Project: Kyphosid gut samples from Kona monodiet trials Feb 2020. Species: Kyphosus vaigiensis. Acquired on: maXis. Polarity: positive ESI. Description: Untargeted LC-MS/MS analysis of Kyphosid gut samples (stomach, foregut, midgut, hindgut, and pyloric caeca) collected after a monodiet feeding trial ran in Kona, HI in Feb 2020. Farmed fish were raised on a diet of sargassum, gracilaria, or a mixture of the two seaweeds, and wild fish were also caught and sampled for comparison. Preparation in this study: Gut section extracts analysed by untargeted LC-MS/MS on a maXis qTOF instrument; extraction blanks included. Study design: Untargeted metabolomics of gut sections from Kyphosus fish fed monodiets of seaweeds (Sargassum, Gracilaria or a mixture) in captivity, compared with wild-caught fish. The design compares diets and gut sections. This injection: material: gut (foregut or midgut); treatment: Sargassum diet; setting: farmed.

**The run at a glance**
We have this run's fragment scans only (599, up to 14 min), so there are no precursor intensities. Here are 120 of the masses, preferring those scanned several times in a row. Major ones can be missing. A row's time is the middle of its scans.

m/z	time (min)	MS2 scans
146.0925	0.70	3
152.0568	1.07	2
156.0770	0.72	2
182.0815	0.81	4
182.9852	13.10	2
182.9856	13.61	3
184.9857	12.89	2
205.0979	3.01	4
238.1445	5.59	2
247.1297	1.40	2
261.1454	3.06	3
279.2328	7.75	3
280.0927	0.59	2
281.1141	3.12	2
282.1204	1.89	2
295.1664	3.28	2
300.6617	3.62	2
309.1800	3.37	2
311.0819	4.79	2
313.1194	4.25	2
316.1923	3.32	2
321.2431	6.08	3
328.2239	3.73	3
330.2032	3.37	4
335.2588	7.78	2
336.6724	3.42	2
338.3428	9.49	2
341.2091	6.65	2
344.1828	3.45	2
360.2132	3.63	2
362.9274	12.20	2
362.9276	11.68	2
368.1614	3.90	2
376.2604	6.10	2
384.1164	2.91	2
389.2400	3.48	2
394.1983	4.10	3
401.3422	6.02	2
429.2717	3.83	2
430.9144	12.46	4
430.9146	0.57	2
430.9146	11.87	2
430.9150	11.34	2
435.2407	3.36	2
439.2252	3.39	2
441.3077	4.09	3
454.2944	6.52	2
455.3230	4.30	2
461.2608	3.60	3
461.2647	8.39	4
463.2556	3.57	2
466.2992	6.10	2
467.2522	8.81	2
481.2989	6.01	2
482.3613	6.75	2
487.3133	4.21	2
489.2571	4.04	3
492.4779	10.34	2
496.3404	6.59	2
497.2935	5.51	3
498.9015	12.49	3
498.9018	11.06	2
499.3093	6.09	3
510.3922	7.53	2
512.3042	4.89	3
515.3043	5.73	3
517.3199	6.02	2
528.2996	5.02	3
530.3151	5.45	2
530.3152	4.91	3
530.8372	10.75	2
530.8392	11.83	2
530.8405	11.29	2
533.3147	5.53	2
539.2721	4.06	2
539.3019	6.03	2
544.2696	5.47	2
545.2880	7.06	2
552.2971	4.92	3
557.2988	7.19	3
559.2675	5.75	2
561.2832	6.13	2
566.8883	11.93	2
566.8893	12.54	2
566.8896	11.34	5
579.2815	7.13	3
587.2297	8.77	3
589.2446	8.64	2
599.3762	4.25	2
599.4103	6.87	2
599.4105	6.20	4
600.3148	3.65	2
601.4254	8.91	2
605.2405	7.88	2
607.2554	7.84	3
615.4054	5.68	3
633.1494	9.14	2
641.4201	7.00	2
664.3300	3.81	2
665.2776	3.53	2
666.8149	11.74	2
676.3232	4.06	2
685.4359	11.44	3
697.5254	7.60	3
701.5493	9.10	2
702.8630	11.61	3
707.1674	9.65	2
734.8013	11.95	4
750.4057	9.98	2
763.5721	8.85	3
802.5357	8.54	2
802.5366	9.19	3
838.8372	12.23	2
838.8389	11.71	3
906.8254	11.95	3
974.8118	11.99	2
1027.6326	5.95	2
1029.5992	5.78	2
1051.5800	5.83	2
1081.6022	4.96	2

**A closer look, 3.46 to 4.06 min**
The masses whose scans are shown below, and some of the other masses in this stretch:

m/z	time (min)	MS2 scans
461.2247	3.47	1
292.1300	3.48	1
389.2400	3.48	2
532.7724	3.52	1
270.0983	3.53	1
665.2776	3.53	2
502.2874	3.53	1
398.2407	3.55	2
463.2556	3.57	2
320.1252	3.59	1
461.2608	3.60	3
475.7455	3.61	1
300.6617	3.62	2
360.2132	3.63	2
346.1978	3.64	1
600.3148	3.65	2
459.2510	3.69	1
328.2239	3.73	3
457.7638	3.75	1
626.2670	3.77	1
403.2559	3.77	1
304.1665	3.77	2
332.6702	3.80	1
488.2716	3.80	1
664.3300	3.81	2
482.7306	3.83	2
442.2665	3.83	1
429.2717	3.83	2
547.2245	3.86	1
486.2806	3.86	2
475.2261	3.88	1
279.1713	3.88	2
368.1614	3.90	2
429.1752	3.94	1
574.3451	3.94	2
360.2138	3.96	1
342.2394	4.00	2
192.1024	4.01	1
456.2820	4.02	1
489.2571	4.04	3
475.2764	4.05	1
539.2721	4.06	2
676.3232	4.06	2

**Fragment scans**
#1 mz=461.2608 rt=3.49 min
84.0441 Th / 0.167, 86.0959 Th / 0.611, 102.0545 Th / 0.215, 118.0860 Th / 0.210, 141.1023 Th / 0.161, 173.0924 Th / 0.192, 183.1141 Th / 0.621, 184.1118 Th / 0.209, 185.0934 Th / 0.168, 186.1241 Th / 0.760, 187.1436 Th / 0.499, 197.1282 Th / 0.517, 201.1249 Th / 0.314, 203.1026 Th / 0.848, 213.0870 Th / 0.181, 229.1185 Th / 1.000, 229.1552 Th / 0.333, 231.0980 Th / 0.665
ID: Likely formula C20H36N4O8 ([M+H]+, ion C20H37N4O8+). A better scan would help confirm this.
Possible structures for C20H36N4O8 [M+H]+ (probability):
- 0.07 CC(C)CC(NC(=O)C(CCC(=O)O)NC(=O)C(NC(=O)C(N)C(C)C)C(C)O)C(=O)O (in silico)
- 0.05 CCC(C)C(NC(=O)C(CCC(=O)O)NC(=O)C(NC(=O)C(N)C(C)C)C(C)O)C(=O)O (in silico)
- 0.88 other
Peaks:
- 231.0980 C9H15N2O5+
- 229.1552 C11H21N2O3+
- 229.1185 C10H17N2O4+
- 213.0870 C9H13N2O4+
- 203.1026 C8H15N2O4+
- 201.1249 C12H15N3+•
- 197.1282 C10H17N2O2+
- 187.1436 C9H19N2O2+
- 186.1241 C8H16N3O2+
- 184.1118 C13H14N+
- 173.0924 C7H13N2O3+
- 141.1023 C7H13N2O+
- 118.0860 C5H12NO2+
- 102.0545 C4H8NO2+
- 86.0959 C5H12N+
- 84.0441 C4H6NO+

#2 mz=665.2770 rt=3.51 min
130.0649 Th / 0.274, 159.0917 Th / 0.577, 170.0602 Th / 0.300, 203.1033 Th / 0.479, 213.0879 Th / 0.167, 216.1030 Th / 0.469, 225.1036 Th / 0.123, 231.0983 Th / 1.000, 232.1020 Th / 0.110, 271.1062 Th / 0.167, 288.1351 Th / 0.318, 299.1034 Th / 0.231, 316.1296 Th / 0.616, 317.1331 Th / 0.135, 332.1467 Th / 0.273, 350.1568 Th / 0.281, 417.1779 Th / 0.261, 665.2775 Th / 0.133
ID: Likely formula C29H40N6O12 ([M+H]+, ion C29H41N6O12+). Likely class: Polypeptides.
Possible structures for C29H40N6O12 [M+H]+ (probability):
- 0.23 CC(O)C(NC(=O)C(CCC(=O)O)NC(=O)C(NC(=O)C(CCC(=O)O)NC(=O)C(N)Cc1c[nH]c2ccccc12)C(C)O)C(=O)O (in silico)
- 0.77 other
Peaks:
- 665.2775 C29H41N6O12+ (precursor)
- 316.1296 C16H18N3O4+
- 231.0983 C10H11N6O+
- 213.0879 C10H9N6+
- 170.0602 C11H8NO+
- 159.0917 C10H11N2+
- 130.0649 C9H8N+

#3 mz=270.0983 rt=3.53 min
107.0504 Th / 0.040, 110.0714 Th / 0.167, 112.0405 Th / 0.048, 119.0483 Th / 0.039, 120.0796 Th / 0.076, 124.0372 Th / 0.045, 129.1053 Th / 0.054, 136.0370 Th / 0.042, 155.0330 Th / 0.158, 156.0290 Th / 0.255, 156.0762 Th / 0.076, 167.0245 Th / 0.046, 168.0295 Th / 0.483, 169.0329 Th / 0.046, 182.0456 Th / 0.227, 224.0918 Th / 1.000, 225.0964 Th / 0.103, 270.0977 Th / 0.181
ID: Likely formula C12H15NO6 ([M+H]+, ion C12H16NO6+). Likely class: Carboxylic acids and derivatives.
Possible structures for C12H15NO6 [M+H]+ (probability):
- 0.05 CC(C)CC(NC(=O)c1ccc(C(=O)O)o1)C(=O)O (in silico)
- 0.05 CC(C)CC(NC(=O)c1cc(=O)c(O)co1)C(=O)O (in silico)
- 0.90 other
Peaks:
- 270.0977 C12H16NO6+ (precursor)
- 224.0918 C11H14NO4+ (loss of CH2O2)
- 168.0295 C7H6NO4+
- 156.0290 C6H6NO4+
- 155.0330 C7H7O4+

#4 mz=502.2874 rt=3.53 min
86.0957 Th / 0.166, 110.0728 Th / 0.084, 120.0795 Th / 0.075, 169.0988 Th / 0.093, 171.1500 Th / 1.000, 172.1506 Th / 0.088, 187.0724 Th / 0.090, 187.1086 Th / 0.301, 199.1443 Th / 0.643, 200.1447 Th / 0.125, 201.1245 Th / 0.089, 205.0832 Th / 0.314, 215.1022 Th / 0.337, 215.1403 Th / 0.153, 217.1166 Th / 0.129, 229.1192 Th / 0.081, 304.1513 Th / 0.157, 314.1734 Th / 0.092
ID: Best ion formula, uncertain: C22H40N5O8+. This ion alone may not settle the call.

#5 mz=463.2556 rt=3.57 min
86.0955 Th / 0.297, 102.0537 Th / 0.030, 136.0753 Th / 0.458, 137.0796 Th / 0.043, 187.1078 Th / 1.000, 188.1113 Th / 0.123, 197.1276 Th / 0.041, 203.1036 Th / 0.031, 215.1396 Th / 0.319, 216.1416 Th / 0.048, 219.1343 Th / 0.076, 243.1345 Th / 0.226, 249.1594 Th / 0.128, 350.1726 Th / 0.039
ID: Likely formula C23H34N4O6 ([M+H]+, ion C23H35N4O6+). Likely class: Polypeptides.
Possible structures for C23H34N4O6 [M+H]+ (probability):
- 0.05 CCC(C)C(N)C(=O)NC(Cc1ccc(O)cc1)C(=O)N1CCCC1C(=O)NC(C)C(=O)O (in silico)
- 0.05 CC(C)CC(N)C(=O)NC(Cc1ccc(O)cc1)C(=O)N1CCCC1C(=O)NC(C)C(=O)O (in silico)
- 0.90 other
Peaks:
- 249.1594 C14H21N2O2+
- 243.1345 C11H19N2O4+
- 219.1343 C9H19N2O4+
- 215.1396 C10H19N2O3+
- 197.1276 C10H17N2O2+
- 187.1078 C8H15N2O3+
- 136.0753 C8H10NO+
- 86.0955 C5H12N+

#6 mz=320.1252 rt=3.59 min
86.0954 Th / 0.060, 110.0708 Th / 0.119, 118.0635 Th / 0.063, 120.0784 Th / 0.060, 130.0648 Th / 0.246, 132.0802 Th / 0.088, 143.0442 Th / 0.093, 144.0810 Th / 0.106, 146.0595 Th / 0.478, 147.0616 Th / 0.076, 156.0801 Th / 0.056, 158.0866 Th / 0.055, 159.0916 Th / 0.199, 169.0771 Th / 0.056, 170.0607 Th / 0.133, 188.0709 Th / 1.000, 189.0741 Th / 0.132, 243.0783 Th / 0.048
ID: [M+H]+ of C15H17N3O5; a weak lead is aspartyltryptophan, NC(CC(=O)O)C(=O)NC(Cc1c[nH]c2ccccc12)C(=O)O or something close to it. Likely class: Carboxylic acids and derivatives.
Peaks:
- 188.0709 C11H10NO2+
- 170.0607 C11H8NO+
- 159.0916 C10H11N2+
- 156.0801 C11H10N+
- 146.0595 C9H8NO+
- 144.0810 C10H10N+
- 143.0442 C5H7N2O3+
- 132.0802 C9H10N+
- 130.0648 C9H8N+
- 110.0708 C5H8N3+
- 86.0954 C5H12N+

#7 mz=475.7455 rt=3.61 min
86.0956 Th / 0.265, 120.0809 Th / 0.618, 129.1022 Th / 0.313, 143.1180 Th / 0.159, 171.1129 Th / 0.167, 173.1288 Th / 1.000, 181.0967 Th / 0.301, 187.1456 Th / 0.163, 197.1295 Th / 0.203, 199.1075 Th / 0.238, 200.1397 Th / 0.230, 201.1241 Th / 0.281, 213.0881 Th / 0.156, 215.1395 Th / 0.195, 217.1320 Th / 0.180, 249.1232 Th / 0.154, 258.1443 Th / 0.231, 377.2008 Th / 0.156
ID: By mass alone: 171.1129 C8H15N2O2+, 143.1180 C7H15N2O+, 129.1022 C6H13N2O+, 120.0809 C8H10N+, 86.0956 C5H12N+.

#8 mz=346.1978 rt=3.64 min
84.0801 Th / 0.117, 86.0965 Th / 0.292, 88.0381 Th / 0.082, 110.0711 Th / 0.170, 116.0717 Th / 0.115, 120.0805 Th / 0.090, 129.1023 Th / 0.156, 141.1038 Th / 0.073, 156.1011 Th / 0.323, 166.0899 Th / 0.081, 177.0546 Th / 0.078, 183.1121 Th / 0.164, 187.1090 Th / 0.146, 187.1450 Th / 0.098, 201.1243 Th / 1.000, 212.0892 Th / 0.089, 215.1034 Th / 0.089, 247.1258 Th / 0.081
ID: Composition C15H28N3O6+; not identified further.

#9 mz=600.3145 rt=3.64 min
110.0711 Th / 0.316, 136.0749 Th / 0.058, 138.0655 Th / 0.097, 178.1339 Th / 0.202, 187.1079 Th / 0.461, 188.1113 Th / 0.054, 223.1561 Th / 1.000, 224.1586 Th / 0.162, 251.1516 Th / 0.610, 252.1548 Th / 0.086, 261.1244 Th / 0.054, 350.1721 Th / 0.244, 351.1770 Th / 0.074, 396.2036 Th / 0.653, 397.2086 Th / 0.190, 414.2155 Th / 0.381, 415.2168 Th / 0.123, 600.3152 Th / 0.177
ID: Likely formula C29H41N7O7 ([M+H]+, ion C29H42N7O7+). Likely class: Polypeptides.
Possible structures for C29H41N7O7 [M+H]+ (probability):
- 0.10 CCC(C)C(NC(=O)C(N)Cc1cnc[nH]1)C(=O)NC(Cc1ccc(O)cc1)C(=O)N1CCCC1C(=O)NC(C)C(=O)O (in silico)
- 0.04 CC(C)CC(NC(=O)C(N)Cc1cnc[nH]1)C(=O)NC(Cc1ccc(O)cc1)C(=O)N1CCCC1C(=O)NC(C)C(=O)O (in silico)
- 0.86 other
Peaks:
- 600.3152 C29H42N7O7+ (precursor)
- 414.2155 C26H28N3O2+
- 251.1516 C14H21NO3+•
- 223.1561 C13H21NO2+•
- 187.1079 C8H15N2O3+
- 178.1339 C10H16N3+
- 138.0655 C6H8N3O+
- 136.0749 C8H10NO+
- 110.0711 C5H8N3+

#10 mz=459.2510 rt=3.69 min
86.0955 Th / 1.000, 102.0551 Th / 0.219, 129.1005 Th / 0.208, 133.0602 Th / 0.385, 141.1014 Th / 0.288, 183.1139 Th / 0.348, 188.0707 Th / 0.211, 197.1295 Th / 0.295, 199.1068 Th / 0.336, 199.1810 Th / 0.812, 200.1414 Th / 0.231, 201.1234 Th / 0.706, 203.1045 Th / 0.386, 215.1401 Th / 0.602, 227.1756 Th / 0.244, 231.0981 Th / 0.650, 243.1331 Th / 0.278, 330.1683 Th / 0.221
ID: By mass alone: 102.0551 C4H8NO2+, 86.0955 C5H12N+.

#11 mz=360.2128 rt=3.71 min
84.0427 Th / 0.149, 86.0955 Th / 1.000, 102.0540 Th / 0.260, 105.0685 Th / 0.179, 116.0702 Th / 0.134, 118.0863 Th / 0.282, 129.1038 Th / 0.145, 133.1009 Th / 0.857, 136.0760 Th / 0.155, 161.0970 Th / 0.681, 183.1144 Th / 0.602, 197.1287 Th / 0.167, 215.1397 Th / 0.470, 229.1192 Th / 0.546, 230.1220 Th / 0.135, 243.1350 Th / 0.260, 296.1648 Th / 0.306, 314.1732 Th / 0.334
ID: Composition C16H30N3O6+; not identified further. A better scan would help confirm this.

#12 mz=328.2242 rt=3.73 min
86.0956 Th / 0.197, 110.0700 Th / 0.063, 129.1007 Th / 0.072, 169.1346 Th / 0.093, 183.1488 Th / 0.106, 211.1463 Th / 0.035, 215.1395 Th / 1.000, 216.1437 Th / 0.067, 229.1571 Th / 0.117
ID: [M+H]+ of C16H29N3O4; a weak lead is CCC(C)C(NC(=O)C1CCCN1C(=O)C(N)C(C)C)C(=O)O or something close to it.
Peaks:
- 229.1571 C14H19N3+•
- 215.1395 C10H19N2O3+
- 183.1488 C10H19N2O+
- 86.0956 C5H12N+

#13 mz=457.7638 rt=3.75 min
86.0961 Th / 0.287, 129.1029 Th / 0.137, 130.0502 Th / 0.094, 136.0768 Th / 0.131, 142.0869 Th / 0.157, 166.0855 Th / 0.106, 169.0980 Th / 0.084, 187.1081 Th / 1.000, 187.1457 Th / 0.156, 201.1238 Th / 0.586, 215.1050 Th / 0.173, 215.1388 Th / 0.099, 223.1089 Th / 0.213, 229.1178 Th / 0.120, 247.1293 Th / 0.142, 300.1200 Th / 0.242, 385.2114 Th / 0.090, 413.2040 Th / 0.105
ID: By mass alone: 130.0502 C5H8NO3+, 86.0961 C5H12N+.

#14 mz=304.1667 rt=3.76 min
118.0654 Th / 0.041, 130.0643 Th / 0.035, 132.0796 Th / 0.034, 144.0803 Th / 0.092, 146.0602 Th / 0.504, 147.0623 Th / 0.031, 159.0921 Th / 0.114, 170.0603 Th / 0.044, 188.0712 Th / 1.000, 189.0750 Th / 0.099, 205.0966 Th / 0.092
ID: [M+H]+ of C16H21N3O3; a weak lead is Val-trp, CC(C)C(N)C(=O)NC(Cc1c[nH]c2ccccc12)C(=O)O or something close to it.
Peaks:
- 205.0966 C11H13N2O2+ (loss of C5H9NO)
- 188.0712 C11H10NO2+
- 170.0603 C11H8NO+
- 159.0921 C10H11N2+
- 146.0602 C9H8NO+
- 144.0803 C10H10N+
- 118.0654 C8H8N+

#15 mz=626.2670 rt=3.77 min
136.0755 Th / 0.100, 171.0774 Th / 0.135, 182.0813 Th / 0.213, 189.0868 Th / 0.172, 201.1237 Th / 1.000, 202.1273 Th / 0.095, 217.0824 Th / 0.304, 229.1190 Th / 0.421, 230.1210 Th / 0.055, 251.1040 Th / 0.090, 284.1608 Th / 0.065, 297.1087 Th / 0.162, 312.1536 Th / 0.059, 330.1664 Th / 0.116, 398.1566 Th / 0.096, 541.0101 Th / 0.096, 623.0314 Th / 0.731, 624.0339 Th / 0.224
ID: [M+H]+ of C27H39N5O12; a weak lead is CC(C)CC(NC(=O)C(N)CC(=O)O)C(=O)NC(C(=O)NC(CC(=O)O)C(=O)NC(Cc1ccc(O)cc1)C(=O)O)C(C)O or something close to it.
Peaks:
- 330.1664 C14H24N3O6+
- 312.1536 C14H22N3O5+
- 297.1087 C13H17N2O6+
- 284.1608 C13H22N3O4+
- 229.1190 C10H17N2O4+
- 217.0824 C8H13N2O5+
- 201.1237 C9H17N2O3+
- 189.0868 C7H13N2O4+
- 182.0813 C9H12NO3+
- 136.0755 C8H10NO+

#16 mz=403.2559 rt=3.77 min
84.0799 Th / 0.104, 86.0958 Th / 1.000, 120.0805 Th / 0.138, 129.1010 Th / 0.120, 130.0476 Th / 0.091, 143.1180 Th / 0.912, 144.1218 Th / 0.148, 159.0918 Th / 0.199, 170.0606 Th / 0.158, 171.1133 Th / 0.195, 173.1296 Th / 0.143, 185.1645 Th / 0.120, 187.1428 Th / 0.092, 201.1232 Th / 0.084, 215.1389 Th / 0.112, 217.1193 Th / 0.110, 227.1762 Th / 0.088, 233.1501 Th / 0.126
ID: Likely formula C18H34N4O6 ([M+H]+, ion C18H35N4O6+).
Peaks:
- 233.1501 C10H21N2O4+
- 215.1389 C10H19N2O3+
- 201.1232 C9H17N2O3+
- 185.1645 C10H21N2O+
- 171.1133 C8H15N2O2+
- 170.0606 C11H8NO+
- 159.0918 C10H11N2+
- 143.1180 C7H15N2O+
- 120.0805 C8H10N+
- 86.0958 C5H12N+
- 84.0799 C5H10N+

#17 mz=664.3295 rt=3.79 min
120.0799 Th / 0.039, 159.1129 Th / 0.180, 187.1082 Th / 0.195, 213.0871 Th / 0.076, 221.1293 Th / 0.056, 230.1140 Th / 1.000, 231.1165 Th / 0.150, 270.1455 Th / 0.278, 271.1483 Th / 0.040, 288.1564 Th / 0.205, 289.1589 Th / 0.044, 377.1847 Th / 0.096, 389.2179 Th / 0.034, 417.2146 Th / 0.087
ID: Likely formula C30H45N7O10 ([M+H]+, ion C30H46N7O10+). Likely class: Peptidomimetics.
Possible structures for C30H45N7O10 [M+H]+ (probability):
- 0.13 CC(C)C(NC(=O)C(N)CO)C(=O)NC(C(=O)NC(Cc1ccccc1)C(=O)N1CCCC1C(=O)NC(CC(N)=O)C(=O)O)C(C)O (in silico)
- 0.87 other
Peaks:
- 377.1847 C23H25N2O3+
- 288.1564 C13H18N7O+
- 187.1082 C8H15N2O3+
- 159.1129 C7H15N2O2+

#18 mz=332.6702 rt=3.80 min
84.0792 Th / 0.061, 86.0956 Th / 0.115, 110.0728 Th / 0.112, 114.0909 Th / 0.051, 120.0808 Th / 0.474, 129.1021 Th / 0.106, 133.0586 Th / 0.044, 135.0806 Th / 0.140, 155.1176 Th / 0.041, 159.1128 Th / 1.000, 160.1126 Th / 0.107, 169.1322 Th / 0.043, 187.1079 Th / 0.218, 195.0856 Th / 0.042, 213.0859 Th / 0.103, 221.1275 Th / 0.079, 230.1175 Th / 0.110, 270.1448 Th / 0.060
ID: By mass alone: 129.1021 C6H13N2O+, 120.0808 C8H10N+, 86.0956 C5H12N+.

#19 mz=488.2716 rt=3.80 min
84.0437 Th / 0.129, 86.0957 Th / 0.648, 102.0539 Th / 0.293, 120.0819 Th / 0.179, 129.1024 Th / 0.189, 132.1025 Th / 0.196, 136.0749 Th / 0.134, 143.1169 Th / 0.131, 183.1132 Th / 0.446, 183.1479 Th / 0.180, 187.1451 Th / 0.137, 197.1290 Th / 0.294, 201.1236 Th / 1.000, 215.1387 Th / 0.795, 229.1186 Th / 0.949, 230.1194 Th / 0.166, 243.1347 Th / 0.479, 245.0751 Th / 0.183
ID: Best ion formula, uncertain: C21H38N5O8+.
Peaks:
- 245.0751 C7H11N5O5+•
- 229.1186 C10H17N2O4+
- 215.1387 C10H19N2O3+
- 201.1236 C9H17N2O3+
- 197.1290 C10H17N2O2+
- 183.1132 C9H15N2O2+
- 143.1169 C7H15N2O+
- 136.0749 C8H10NO+
- 132.1025 C6H14NO2+
- 129.1024 C6H13N2O+
- 102.0539 C4H8NO2+
- 86.0957 C5H12N+
- 84.0437 C4H6NO+

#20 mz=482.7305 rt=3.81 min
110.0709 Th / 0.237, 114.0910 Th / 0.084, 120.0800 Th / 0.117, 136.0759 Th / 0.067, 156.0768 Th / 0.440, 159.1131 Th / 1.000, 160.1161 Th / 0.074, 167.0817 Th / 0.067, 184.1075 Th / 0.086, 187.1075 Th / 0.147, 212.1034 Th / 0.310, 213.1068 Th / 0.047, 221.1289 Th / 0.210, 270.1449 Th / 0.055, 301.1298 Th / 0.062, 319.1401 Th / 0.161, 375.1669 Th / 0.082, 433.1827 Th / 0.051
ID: By mass alone: 136.0759 C8H10NO+, 120.0800 C8H10N+, 114.0910 C6H12NO+, 110.0709 C5H8N3+.

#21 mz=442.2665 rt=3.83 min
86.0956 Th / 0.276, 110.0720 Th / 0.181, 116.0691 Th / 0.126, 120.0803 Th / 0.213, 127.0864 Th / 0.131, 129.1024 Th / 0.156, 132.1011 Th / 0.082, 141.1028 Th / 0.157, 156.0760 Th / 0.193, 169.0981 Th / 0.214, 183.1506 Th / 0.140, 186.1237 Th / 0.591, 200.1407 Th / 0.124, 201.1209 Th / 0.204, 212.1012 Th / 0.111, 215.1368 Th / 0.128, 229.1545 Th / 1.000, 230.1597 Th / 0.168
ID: Likely formula C20H35N5O6 ([M+H]+, ion C20H36N5O6+).
Possible structures for C20H35N5O6 [M+H]+ (probability):
- 0.11 CCC(C)C(NC(=O)C1CCCN1C(=O)C(NC(=O)C(N)CC(N)=O)C(C)C)C(=O)O (in silico)
- 0.07 CC(C)CC(NC(=O)C1CCCN1C(=O)C(NC(=O)C(N)CC(N)=O)C(C)C)C(=O)O (in silico)
- 0.82 other
Peaks:
- 229.1545 C11H21N2O3+
- 186.1237 C8H16N3O2+
- 156.0760 C6H10N3O2+
- 141.1028 C7H13N2O+
- 132.1011 C6H14NO2+
- 129.1024 C6H13N2O+
- 127.0864 C6H11N2O+
- 120.0803 C8H10N+
- 110.0720 C5H8N3+
- 86.0956 C5H12N+

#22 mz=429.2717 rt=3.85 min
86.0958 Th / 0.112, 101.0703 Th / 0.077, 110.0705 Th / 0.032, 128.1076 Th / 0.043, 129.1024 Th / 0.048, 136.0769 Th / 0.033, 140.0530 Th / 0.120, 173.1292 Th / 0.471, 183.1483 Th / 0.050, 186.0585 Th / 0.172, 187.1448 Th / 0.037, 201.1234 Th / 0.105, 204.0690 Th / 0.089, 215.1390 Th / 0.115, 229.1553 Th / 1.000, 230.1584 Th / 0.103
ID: Likely formula C20H36N4O6 ([M+H]+, ion C20H37N4O6+).
Possible structures for C20H36N4O6 [M+H]+ (probability):
- 0.07 CCC(C)C(NC(=O)C1CCCN1C(=O)C(NC(=O)C(N)C(C)O)C(C)C)C(=O)O (in silico)
- 0.06 CC(C)CC(NC(=O)C1CCCN1C(=O)C(NC(=O)C(N)C(C)O)C(C)C)C(=O)O (in silico)
- 0.87 other
Peaks:
- 229.1553 C11H21N2O3+
- 215.1390 C10H19N2O3+
- 201.1234 C9H17N2O3+
- 183.1483 C10H19N2O+
- 129.1024 C6H13N2O+
- 128.1076 C7H14NO+
- 101.0703 C4H9N2O+
- 86.0958 C5H12N+

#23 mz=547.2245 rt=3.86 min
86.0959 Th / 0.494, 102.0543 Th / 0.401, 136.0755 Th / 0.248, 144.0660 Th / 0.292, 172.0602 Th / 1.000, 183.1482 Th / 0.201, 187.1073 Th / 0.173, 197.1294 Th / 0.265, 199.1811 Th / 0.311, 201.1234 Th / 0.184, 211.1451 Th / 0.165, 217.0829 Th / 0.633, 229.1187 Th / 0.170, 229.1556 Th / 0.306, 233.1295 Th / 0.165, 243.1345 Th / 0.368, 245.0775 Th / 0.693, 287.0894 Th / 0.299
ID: By mass alone: 144.0660 C6H10NO3+, 136.0755 C8H10NO+, 102.0543 C4H8NO2+, 86.0959 C5H12N+.

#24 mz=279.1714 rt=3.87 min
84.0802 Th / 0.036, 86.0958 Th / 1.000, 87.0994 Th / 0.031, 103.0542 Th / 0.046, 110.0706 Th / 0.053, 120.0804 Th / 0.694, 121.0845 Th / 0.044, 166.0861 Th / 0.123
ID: Putatively H-Leu-Phe-OH (C15H22N2O3, [M+H]+): CC(C)CC(N)C(=O)NC(Cc1ccccc1)C(=O)O Isomers are not excluded.
Peaks:
- 166.0861 C9H12NO2+
- 120.0804 C8H10N+
- 86.0958 C5H12N+
- 84.0802 C5H10N+

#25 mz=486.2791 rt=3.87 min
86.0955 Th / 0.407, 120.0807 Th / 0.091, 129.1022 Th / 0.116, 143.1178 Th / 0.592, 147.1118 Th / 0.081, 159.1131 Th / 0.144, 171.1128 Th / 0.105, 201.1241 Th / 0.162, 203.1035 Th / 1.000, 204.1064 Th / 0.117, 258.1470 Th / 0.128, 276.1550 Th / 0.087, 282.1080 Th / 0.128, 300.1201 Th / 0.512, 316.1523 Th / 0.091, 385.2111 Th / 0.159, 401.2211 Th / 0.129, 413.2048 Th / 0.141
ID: By mass alone: 171.1128 C8H15N2O2+, 143.1178 C7H15N2O+, 129.1022 C6H13N2O+, 120.0807 C8H10N+.

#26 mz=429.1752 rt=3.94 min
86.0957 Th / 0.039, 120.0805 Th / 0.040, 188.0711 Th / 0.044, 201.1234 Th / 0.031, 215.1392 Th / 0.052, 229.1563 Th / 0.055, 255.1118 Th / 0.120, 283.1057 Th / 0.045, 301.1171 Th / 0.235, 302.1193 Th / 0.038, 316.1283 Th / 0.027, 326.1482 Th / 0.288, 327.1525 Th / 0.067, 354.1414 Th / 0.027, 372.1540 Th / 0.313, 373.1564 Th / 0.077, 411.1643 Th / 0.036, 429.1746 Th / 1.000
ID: Likely formula C19H26N4O6 ([M+Na]+, ion C19H26N4NaO6+). Likely class: Polypeptides.
Possible structures for C19H26N4O6 [M+Na]+ (probability):
- 0.16 CC(=O)NC(C)C(=O)NC(Cc1ccccc1)C(=O)NC(C)C(=O)NCC(=O)O (in silico)
- 0.84 other
Peaks:
- 429.1746 C19H26N4NaO6+ (precursor)
- 411.1643 C19H24N4NaO5+ (loss of H2O)
- 354.1414 C17H21N3NaO4+ (loss of C2H5NO2)
- 316.1283 C16H18N3O4+
- 301.1171 C16H17N2O4+
- 283.1057 C14H16N2NaO3+
- 255.1118 C15H15N2O2+
- 229.1563 C14H22NaO+
- 215.1392 C10H19N2O3+
- 201.1234 C9H17N2O3+
- 188.0711 C11H10NO2+
- 120.0805 C8H10N+
- 86.0957 C5H12N+

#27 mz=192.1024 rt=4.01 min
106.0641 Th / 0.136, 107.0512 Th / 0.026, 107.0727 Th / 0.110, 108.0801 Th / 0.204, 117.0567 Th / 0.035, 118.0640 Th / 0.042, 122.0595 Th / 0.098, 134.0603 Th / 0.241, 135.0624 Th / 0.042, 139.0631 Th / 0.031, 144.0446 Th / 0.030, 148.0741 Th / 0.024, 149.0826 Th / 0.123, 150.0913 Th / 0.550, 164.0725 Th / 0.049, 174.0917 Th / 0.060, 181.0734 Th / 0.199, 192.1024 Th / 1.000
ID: Composition C11H14NO2+; not identified further. Likely class: Pyridines and derivatives.
Peaks:
- 192.1024 C11H14NO2+ (precursor)
- 174.0917 C11H12NO+ (loss of H2O)
- 150.0913 C9H12NO+ (loss of C2H2O)
- 149.0826 C9H11NO+•
- 144.0446 C9H6NO+
- 134.0603 C8H8NO+ (loss of C3H6O)
- 122.0595 C7H8NO+ (loss of C4H6O)
- 118.0640 C8H8N+ (loss of C3H6O2)
- 108.0801 C7H10N+ (loss of C4H4O2)
- 107.0727 C7H9N+•
- 106.0641 C7H8N+ (loss of C4H6O2)

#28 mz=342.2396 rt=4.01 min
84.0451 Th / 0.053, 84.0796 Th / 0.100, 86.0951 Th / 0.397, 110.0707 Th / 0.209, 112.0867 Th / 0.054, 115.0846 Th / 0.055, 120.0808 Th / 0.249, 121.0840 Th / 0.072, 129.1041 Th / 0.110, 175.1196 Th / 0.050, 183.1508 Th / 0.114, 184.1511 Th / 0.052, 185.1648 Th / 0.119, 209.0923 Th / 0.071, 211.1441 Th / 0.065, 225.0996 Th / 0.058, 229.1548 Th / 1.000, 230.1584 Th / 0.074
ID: Likely formula C17H31N3O4 ([M+H]+, ion C17H32N3O4+).
Peaks:
- 229.1548 C11H21N2O3+
- 211.1441 C11H19N2O2+
- 185.1648 C10H21N2O+
- 120.0808 C8H10N+
- 112.0867 C5H10N3+
- 110.0707 C5H8N3+
- 84.0451 C4H6NO+

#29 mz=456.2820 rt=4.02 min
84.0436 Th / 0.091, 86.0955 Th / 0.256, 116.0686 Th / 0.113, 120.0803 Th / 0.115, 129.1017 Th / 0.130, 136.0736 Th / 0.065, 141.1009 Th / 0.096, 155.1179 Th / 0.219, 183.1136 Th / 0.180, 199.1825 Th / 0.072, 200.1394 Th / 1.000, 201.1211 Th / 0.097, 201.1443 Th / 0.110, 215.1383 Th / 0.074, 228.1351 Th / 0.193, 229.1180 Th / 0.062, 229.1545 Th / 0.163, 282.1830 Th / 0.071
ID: Likely formula C21H37N5O6 ([M+H]+, ion C21H38N5O6+).
Possible structures for C21H37N5O6 [M+H]+ (probability):
- 0.05 CC(C)CC(NC(=O)C(N)CC(N)=O)C(=O)NC(CC(C)C)C(=O)N1CCCC1C(=O)O (in silico)
- 0.04 CCC(C)C(NC(=O)C(N)CC(N)=O)C(=O)NC(CC(C)C)C(=O)N1CCCC1C(=O)O (in silico)
- 0.03 CCC(C)C(NC(=O)C(CC(C)C)NC(=O)C(N)CC(N)=O)C(=O)N1CCCC1C(=O)O (in silico)
- 0.88 other
Peaks:
- 229.1545 C11H21N2O3+
- 229.1180 C10H17N2O4+
- 215.1383 C10H19N2O3+
- 200.1394 C9H18N3O2+
- 155.1179 C8H15N2O+
- 129.1017 C6H13N2O+
- 120.0803 C8H10N+
- 86.0955 C5H12N+
- 84.0436 C4H6NO+

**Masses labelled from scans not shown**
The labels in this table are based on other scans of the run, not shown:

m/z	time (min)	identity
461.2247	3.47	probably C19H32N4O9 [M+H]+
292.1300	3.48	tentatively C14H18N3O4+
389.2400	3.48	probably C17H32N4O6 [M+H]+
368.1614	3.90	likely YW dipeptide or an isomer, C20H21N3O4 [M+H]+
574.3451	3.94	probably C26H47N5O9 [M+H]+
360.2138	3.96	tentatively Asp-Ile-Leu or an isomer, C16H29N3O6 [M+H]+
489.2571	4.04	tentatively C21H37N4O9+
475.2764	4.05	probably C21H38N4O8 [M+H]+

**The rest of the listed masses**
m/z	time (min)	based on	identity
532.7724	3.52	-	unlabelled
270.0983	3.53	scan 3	probably C12H15NO6 [M+H]+
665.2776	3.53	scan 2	probably C29H40N6O12 [M+H]+
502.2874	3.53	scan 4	tentatively C22H40N5O8+
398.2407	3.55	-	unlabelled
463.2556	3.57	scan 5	probably C23H34N4O6 [M+H]+
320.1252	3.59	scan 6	tentatively aspartyltryptophan or an isomer, C15H17N3O5 [M+H]+
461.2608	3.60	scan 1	probably C20H36N4O8 [M+H]+
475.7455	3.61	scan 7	unlabelled
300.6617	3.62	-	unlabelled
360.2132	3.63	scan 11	probably C16H30N3O6+
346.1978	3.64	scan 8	probably C15H28N3O6+
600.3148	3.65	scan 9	probably C29H41N7O7 [M+H]+
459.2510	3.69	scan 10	unlabelled
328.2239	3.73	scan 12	tentatively CCC(C)C(NC(=O)C1CCCN1C(=O)C(N)C(C)C)C(=O)O or an isomer, C16H29N3O4 [M+H]+
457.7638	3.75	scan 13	unlabelled
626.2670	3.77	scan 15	tentatively CC(C)CC(NC(=O)C(N)CC(=O)O)C(=O)NC(C(=O)NC(CC(=O)O)C(=O)NC(Cc1ccc(O)cc1)C(=O)O)C(C)O or an isomer, C27H39N5O12 [M+H]+
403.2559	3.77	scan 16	probably C18H34N4O6 [M+H]+
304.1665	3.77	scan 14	tentatively Val-trp or an isomer, C16H21N3O3 [M+H]+
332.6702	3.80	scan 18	unlabelled
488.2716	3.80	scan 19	tentatively C21H38N5O8+
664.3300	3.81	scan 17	probably C30H45N7O10 [M+H]+
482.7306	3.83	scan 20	unlabelled
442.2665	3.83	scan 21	probably C20H35N5O6 [M+H]+
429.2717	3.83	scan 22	probably C20H36N4O6 [M+H]+
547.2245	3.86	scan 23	unlabelled
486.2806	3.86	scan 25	unlabelled
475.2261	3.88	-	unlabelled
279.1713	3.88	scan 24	putatively H-Leu-Phe-OH or an isomer, C15H22N2O3 [M+H]+
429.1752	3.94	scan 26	probably C19H26N4O6 [M+Na]+
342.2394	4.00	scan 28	probably C17H31N3O4 [M+H]+
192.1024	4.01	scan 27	C11H14NO2+
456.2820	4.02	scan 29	probably C21H37N5O6 [M+H]+
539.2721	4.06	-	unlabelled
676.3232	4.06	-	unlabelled